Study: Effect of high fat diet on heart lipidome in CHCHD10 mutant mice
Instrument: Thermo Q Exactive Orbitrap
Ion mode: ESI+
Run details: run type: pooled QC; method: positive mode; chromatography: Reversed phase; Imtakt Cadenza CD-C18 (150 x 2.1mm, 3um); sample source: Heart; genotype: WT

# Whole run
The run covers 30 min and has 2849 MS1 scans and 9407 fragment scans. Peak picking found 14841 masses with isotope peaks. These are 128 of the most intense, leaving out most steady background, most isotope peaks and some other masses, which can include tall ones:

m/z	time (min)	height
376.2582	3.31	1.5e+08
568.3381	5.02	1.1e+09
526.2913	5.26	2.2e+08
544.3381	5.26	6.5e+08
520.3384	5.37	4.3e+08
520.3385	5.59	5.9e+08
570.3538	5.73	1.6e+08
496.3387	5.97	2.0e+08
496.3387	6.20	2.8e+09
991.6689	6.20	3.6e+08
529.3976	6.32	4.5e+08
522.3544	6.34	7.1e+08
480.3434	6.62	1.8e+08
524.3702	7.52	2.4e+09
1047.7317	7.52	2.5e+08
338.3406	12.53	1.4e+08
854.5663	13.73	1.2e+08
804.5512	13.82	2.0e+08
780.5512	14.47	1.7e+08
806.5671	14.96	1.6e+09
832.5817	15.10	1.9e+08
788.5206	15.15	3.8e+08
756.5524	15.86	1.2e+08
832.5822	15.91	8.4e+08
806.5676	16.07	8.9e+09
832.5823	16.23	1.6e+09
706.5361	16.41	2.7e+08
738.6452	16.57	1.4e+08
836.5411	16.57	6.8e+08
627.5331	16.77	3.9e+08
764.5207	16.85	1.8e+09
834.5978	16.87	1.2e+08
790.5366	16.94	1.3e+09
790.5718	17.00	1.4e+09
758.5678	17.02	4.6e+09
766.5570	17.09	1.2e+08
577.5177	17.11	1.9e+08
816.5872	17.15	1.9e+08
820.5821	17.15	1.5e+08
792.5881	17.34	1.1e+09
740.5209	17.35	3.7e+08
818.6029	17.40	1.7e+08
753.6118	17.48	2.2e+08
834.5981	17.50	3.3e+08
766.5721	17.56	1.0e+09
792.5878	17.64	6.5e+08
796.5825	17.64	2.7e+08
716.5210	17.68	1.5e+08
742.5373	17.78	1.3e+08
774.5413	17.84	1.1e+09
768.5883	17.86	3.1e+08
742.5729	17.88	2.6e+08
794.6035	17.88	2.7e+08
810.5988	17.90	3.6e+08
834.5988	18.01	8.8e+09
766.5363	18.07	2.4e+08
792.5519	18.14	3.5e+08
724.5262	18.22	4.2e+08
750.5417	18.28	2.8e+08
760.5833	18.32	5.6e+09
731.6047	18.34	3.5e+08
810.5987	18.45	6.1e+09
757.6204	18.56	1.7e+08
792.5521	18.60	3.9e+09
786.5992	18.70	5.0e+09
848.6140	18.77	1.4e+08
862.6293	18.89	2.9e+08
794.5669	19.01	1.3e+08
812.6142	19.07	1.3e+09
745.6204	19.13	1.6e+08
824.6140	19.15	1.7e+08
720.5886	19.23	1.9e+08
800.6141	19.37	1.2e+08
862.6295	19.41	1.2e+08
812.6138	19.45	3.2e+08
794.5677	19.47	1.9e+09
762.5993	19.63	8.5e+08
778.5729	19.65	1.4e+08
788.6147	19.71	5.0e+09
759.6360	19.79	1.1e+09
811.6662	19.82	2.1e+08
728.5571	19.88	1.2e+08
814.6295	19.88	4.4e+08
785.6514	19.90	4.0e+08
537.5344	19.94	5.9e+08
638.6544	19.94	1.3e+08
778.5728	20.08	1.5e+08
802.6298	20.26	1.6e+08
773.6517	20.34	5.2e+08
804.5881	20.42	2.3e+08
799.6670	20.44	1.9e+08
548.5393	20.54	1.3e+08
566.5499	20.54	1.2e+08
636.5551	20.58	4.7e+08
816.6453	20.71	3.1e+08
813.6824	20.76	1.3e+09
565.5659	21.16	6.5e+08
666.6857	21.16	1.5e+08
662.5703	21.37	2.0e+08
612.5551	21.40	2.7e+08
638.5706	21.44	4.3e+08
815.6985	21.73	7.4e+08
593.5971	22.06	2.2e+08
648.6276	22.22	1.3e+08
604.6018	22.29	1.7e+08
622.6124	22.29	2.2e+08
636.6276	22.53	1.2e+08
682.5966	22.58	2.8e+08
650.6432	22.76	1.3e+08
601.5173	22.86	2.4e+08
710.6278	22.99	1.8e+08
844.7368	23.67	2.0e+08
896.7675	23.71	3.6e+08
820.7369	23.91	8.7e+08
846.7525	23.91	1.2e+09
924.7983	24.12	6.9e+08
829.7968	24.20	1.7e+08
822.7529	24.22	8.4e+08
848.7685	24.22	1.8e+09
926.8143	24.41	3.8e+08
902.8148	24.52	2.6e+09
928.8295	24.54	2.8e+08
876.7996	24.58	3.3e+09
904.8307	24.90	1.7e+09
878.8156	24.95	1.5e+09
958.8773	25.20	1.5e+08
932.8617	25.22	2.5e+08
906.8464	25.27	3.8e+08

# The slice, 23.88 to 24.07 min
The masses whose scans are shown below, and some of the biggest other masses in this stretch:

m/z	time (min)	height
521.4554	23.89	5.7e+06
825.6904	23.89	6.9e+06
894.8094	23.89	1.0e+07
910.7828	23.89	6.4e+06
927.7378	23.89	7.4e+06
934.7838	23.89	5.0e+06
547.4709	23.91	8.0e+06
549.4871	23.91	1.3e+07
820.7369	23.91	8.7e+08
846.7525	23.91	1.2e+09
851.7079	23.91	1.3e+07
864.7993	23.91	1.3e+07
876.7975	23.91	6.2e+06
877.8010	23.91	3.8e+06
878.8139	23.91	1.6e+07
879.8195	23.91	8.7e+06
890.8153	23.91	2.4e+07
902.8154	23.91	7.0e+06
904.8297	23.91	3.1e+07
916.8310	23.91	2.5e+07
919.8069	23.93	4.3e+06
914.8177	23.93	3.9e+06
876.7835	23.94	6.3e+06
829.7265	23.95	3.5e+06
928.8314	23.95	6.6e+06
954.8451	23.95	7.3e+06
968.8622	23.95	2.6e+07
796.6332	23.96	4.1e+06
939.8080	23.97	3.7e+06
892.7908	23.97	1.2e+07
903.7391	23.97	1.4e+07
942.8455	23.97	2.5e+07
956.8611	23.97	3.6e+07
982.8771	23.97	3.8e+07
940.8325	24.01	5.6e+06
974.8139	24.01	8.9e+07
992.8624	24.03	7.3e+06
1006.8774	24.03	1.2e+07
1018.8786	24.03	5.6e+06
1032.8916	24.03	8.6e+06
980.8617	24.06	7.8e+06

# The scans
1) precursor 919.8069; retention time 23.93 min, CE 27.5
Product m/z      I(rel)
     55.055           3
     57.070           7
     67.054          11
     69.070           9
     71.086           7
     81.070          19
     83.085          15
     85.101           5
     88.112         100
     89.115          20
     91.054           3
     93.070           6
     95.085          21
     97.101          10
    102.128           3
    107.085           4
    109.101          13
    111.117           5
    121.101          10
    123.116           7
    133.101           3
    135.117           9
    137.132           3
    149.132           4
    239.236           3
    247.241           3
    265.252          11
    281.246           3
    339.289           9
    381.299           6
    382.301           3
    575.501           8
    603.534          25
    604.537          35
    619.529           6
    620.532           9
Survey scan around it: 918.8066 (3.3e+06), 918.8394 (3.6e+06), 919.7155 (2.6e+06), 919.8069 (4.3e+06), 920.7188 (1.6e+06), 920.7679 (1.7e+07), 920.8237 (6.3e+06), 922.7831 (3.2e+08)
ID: Fragments with one fitting formula: 135.117 C10H15+, 123.116 C9H15+, 121.101 C9H13+, 109.101 C8H13+, 97.101 C7H13+, 95.085 C7H11+, 93.070 C7H9+, 88.112 C5H14N+, 85.101 C6H13+, 83.085 C6H11+, 81.070 C6H9+, 71.086 C5H11+, 69.070 C5H9+, 67.054 C5H7+, 57.070 C4H9+. No confident formula. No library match.

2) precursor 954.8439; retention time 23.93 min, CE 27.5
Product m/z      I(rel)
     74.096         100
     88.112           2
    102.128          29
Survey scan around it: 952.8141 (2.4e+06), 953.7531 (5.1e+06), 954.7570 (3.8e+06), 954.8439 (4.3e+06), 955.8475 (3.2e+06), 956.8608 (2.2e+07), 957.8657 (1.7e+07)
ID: Best ion formula, uncertain: C61H112NO6+.

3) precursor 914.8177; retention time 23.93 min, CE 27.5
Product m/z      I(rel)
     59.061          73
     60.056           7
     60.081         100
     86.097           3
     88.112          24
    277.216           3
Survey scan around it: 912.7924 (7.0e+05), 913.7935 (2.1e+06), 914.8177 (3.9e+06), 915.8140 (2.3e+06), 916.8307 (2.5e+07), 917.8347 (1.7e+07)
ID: Best ion formula, uncertain: C58H108NO6+. This scan alone may not settle the call.

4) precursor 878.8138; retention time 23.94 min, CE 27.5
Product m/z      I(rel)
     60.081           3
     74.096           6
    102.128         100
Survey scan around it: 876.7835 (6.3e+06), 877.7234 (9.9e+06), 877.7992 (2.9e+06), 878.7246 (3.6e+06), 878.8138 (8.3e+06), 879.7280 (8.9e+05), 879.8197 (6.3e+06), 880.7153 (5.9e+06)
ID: Best ion formula, uncertain: C55H108NO6+. This scan alone may not settle the call.

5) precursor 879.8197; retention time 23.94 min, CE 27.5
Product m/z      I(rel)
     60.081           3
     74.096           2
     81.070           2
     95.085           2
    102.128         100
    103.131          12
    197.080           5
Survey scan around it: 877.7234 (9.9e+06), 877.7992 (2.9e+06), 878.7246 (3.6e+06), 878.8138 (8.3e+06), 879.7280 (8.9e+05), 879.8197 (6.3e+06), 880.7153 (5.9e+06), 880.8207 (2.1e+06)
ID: Best ion formula, uncertain: C55H108NO6+. What was isolated is the M+1 isotope of that ion.

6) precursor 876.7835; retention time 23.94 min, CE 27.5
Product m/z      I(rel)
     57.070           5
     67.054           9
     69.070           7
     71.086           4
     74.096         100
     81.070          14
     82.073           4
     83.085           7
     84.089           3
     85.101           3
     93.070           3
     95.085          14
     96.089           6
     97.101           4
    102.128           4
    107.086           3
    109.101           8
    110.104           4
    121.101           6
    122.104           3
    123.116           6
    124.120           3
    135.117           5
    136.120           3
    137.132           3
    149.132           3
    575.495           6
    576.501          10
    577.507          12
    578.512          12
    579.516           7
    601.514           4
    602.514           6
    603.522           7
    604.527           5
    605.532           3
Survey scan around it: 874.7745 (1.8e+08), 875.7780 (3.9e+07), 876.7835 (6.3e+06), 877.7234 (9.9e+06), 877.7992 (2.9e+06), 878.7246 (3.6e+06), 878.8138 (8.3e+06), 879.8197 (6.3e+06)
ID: Fragments with one fitting formula: 123.116 C9H15+, 121.101 C9H13+, 109.101 C8H13+, 95.085 C7H11+, 83.085 C6H11+, 81.070 C6H9+, 74.096 C4H12N+, 69.070 C5H9+, 67.054 C5H7+, 57.070 C4H9+. No confident formula. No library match.

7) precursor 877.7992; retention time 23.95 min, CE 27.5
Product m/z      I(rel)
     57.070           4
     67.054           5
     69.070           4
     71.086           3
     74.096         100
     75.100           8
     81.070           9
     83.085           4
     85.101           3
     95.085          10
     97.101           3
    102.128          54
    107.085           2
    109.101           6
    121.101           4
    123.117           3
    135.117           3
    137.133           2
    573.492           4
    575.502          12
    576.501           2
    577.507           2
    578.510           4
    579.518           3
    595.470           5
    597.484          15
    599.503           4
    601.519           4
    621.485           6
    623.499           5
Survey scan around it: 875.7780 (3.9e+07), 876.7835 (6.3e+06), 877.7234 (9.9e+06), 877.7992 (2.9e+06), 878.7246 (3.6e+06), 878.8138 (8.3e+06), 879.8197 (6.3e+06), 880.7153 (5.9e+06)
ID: Fragments with one fitting formula: 109.101 C8H13+, 102.128 C6H16N+, 95.085 C7H11+, 81.070 C6H9+, 74.096 C4H12N+. No confident formula. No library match. The spectrum may be mixed.

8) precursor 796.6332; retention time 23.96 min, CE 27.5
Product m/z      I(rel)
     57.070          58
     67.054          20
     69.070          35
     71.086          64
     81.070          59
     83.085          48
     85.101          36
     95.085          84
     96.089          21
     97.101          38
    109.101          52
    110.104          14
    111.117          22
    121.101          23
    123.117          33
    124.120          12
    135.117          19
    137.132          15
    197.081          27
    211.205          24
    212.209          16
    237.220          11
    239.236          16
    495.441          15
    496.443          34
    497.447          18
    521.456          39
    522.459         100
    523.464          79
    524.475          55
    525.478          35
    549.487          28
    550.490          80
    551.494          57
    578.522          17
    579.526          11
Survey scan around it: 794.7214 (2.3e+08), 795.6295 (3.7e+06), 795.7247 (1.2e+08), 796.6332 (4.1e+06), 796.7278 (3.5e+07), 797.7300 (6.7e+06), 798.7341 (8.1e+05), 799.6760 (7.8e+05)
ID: Fragments with one fitting formula: 137.132 C10H17+, 135.117 C10H15+, 123.117 C9H15+, 121.101 C9H13+, 111.117 C8H15+, 109.101 C8H13+, 97.101 C7H13+, 95.085 C7H11+, 85.101 C6H13+, 83.085 C6H11+, 81.070 C6H9+, 71.086 C5H11+, 69.070 C5H9+, 67.054 C5H7+, 57.070 C4H9+. No confident formula. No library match. The spectrum may be mixed.

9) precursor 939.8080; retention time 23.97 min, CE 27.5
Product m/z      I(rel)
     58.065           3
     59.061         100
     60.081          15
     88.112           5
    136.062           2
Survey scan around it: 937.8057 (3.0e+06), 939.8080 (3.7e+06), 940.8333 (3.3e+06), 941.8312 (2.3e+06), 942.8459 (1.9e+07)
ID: Best ion formula, uncertain: C59H107N2O6+. Another ion of the same compound would help confirm this.
Peak formulas, by exact mass:
  59.061 C2H7N2+
  60.081 C3H10N+
  88.112 C5H14N+

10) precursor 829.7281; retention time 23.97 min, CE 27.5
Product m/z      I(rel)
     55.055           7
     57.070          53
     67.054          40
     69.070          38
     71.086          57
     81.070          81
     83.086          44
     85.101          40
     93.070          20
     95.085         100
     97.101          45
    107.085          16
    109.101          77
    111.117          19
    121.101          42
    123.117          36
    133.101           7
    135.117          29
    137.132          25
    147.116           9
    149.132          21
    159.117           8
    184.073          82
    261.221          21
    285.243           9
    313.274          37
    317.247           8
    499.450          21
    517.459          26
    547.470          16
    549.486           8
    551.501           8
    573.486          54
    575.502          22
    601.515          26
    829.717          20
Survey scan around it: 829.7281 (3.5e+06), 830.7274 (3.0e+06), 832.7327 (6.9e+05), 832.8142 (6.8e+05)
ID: Fragments with one fitting formula: 159.117 C12H15+, 149.132 C11H17+, 147.116 C11H15+, 137.132 C10H17+, 135.117 C10H15+, 133.101 C10H13+, 123.117 C9H15+, 121.101 C9H13+, 111.117 C8H15+, 109.101 C8H13+, 107.085 C8H11+, 97.101 C7H13+, 95.085 C7H11+, 93.070 C7H9+, 85.101 C6H13+, 83.086 C6H11+, 81.070 C6H9+, 71.086 C5H11+, 69.070 C5H9+, 67.054 C5H7+, 57.070 C4H9+, 55.055 C4H7+. No confident formula. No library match.

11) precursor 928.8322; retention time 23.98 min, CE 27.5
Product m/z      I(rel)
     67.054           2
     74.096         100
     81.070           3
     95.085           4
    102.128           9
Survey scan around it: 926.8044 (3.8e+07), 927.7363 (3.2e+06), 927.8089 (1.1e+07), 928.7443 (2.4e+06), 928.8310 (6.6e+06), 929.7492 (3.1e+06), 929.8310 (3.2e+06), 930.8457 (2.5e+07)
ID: Best ion formula, uncertain: C59H110NO6+.

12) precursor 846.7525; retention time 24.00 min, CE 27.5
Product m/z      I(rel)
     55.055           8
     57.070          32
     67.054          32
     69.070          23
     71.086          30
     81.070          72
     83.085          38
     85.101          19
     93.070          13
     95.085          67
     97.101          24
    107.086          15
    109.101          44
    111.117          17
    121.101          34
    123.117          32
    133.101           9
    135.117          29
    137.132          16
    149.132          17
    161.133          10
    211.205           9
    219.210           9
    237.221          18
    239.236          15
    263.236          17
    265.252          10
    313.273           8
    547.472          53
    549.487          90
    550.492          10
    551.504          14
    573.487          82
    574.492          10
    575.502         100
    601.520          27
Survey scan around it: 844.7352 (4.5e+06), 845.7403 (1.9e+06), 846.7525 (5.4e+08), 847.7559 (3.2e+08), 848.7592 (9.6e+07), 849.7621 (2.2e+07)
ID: Lipid: TG 50:3 (C53H96O6, [M+NH4]+).
Peak formulas, by exact mass:
  55.055 C4H7+
  57.070 C4H9+
  67.054 C5H7+
  69.070 C5H9+
  71.086 C5H11+
  81.070 C6H9+
  83.085 C6H11+
  85.101 C6H13+
  93.070 C7H9+
  95.085 C7H11+
  97.101 C7H13+
  107.086 C8H11+
  109.101 C8H13+
  111.117 C8H15+
  121.101 C9H13+
  123.117 C9H15+
  133.101 C10H13+
  135.117 C10H15+
  137.132 C10H17+
  149.132 C11H17+
  161.133 C12H17+
  211.205 C14H27O+
  219.210 C16H27+
  237.221 C16H29O+
  239.236 C16H31O+
  263.236 C18H31O+
  265.252 C18H33O+
  313.273 C19H37O3+
  547.472 C35H63O4+
  549.487 C35H65O4+
  551.504 C35H67O4+
  573.487 C37H65O4+
  575.502 C37H67O4+
  601.520 C39H69O4+

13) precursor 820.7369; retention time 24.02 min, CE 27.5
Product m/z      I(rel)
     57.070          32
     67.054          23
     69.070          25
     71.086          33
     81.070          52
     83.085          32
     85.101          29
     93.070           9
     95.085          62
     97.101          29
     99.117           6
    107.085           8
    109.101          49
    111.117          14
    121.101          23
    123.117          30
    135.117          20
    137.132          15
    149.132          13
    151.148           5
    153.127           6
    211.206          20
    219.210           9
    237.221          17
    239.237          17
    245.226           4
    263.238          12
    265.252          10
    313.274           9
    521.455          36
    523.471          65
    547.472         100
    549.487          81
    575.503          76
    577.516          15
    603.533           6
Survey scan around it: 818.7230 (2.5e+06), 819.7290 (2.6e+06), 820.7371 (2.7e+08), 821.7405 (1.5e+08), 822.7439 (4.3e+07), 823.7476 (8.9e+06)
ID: Lipid: TG 48:2 (C51H94O6, [M+NH4]+).
Peak formulas, by exact mass:
  57.070 C4H9+
  67.054 C5H7+
  69.070 C5H9+
  71.086 C5H11+
  81.070 C6H9+
  83.085 C6H11+
  85.101 C6H13+
  93.070 C7H9+
  95.085 C7H11+
  97.101 C7H13+
  99.117 C7H15+
  107.085 C8H11+
  109.101 C8H13+
  111.117 C8H15+
  121.101 C9H13+
  123.117 C9H15+
  135.117 C10H15+
  137.132 C10H17+
  149.132 C11H17+
  151.148 C11H19+
  153.127 C10H17O+
  211.206 C14H27O+
  219.210 C16H27+
  237.221 C16H29O+
  239.237 C16H31O+
  265.252 C18H33O+
  313.274 C19H37O3+
  521.455 C33H61O4+
  523.471 C33H63O4+
  547.472 C35H63O4+
  549.487 C35H65O4+
  575.503 C37H67O4+
  577.516 C37H69O4+
  603.533 C39H71O4+

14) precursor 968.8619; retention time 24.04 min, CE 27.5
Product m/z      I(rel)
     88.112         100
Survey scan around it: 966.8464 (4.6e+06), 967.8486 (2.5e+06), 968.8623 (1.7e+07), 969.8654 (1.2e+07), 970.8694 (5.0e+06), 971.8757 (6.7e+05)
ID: Best ion formula, uncertain: C62H114NO6+. This scan alone may not settle the call.

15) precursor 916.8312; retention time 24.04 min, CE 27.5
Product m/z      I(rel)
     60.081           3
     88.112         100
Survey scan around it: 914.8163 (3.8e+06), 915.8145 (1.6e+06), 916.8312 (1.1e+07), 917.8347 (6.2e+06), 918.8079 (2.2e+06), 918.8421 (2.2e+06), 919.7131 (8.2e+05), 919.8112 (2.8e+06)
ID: Best ion formula, uncertain: C58H110NO6+. Class: Glycerolipids.

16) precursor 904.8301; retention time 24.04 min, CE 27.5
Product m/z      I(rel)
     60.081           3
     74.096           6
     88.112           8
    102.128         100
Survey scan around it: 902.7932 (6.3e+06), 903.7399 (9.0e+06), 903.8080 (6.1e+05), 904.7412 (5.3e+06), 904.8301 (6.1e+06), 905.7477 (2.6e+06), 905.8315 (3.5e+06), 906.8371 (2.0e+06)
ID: Best ion formula, uncertain: C57H110NO6+.

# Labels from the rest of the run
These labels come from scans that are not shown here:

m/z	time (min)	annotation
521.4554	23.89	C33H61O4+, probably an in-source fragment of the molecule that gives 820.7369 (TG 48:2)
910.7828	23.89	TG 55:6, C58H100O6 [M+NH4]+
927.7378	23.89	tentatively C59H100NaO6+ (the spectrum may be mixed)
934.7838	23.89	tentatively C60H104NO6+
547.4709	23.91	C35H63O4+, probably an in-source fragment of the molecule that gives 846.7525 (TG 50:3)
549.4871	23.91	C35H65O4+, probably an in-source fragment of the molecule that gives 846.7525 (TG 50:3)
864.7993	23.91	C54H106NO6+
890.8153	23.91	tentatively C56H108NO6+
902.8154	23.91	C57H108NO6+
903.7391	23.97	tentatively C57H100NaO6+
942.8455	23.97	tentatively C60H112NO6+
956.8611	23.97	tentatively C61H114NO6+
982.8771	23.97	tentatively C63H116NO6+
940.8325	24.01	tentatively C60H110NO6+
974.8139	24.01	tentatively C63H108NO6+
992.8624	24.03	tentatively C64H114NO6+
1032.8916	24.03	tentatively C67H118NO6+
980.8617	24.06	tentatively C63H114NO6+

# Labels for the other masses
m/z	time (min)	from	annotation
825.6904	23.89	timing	probably [M+Na]+ of the molecule that gives 820.7369 (TG 48:2)
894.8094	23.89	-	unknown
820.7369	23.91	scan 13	TG 48:2, C51H94O6 [M+NH4]+
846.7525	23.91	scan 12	TG 50:3, C53H96O6 [M+NH4]+
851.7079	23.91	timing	probably [M+Na]+ of the molecule that gives 846.7525 (TG 50:3)
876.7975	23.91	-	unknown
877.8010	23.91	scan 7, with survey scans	probably an isotope peak of 876.7975
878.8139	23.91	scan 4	tentatively C55H108NO6+
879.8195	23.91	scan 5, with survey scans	probably an isotope peak of 878.8139
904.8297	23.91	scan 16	tentatively C57H110NO6+
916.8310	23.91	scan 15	tentatively C58H110NO6+
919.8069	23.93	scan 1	unknown
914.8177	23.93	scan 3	tentatively C58H108NO6+
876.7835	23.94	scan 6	unknown
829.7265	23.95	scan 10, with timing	probably [M+H]+ of the molecule that gives 846.7525 (TG 50:3)
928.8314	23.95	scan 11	tentatively C59H110NO6+
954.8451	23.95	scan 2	tentatively C61H112NO6+
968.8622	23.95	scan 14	tentatively C62H114NO6+
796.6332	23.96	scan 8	unknown
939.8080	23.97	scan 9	tentatively C59H107N2O6+
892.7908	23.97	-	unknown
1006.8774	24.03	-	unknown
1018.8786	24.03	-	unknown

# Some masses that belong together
- At 23.91 min, 5 masses probably come from one molecule, TG 50:3 (C53H96O6): 846.7525 [M+NH4]+, 829.7265 [M+H]+, 851.7079 [M+Na]+, 547.4709 fragment and 549.4871 fragment.
- At 23.91 min, 3 masses probably come from one molecule, TG 48:2 (C51H94O6): 820.7369 [M+NH4]+, 825.6904 [M+Na]+ and 521.4554 fragment.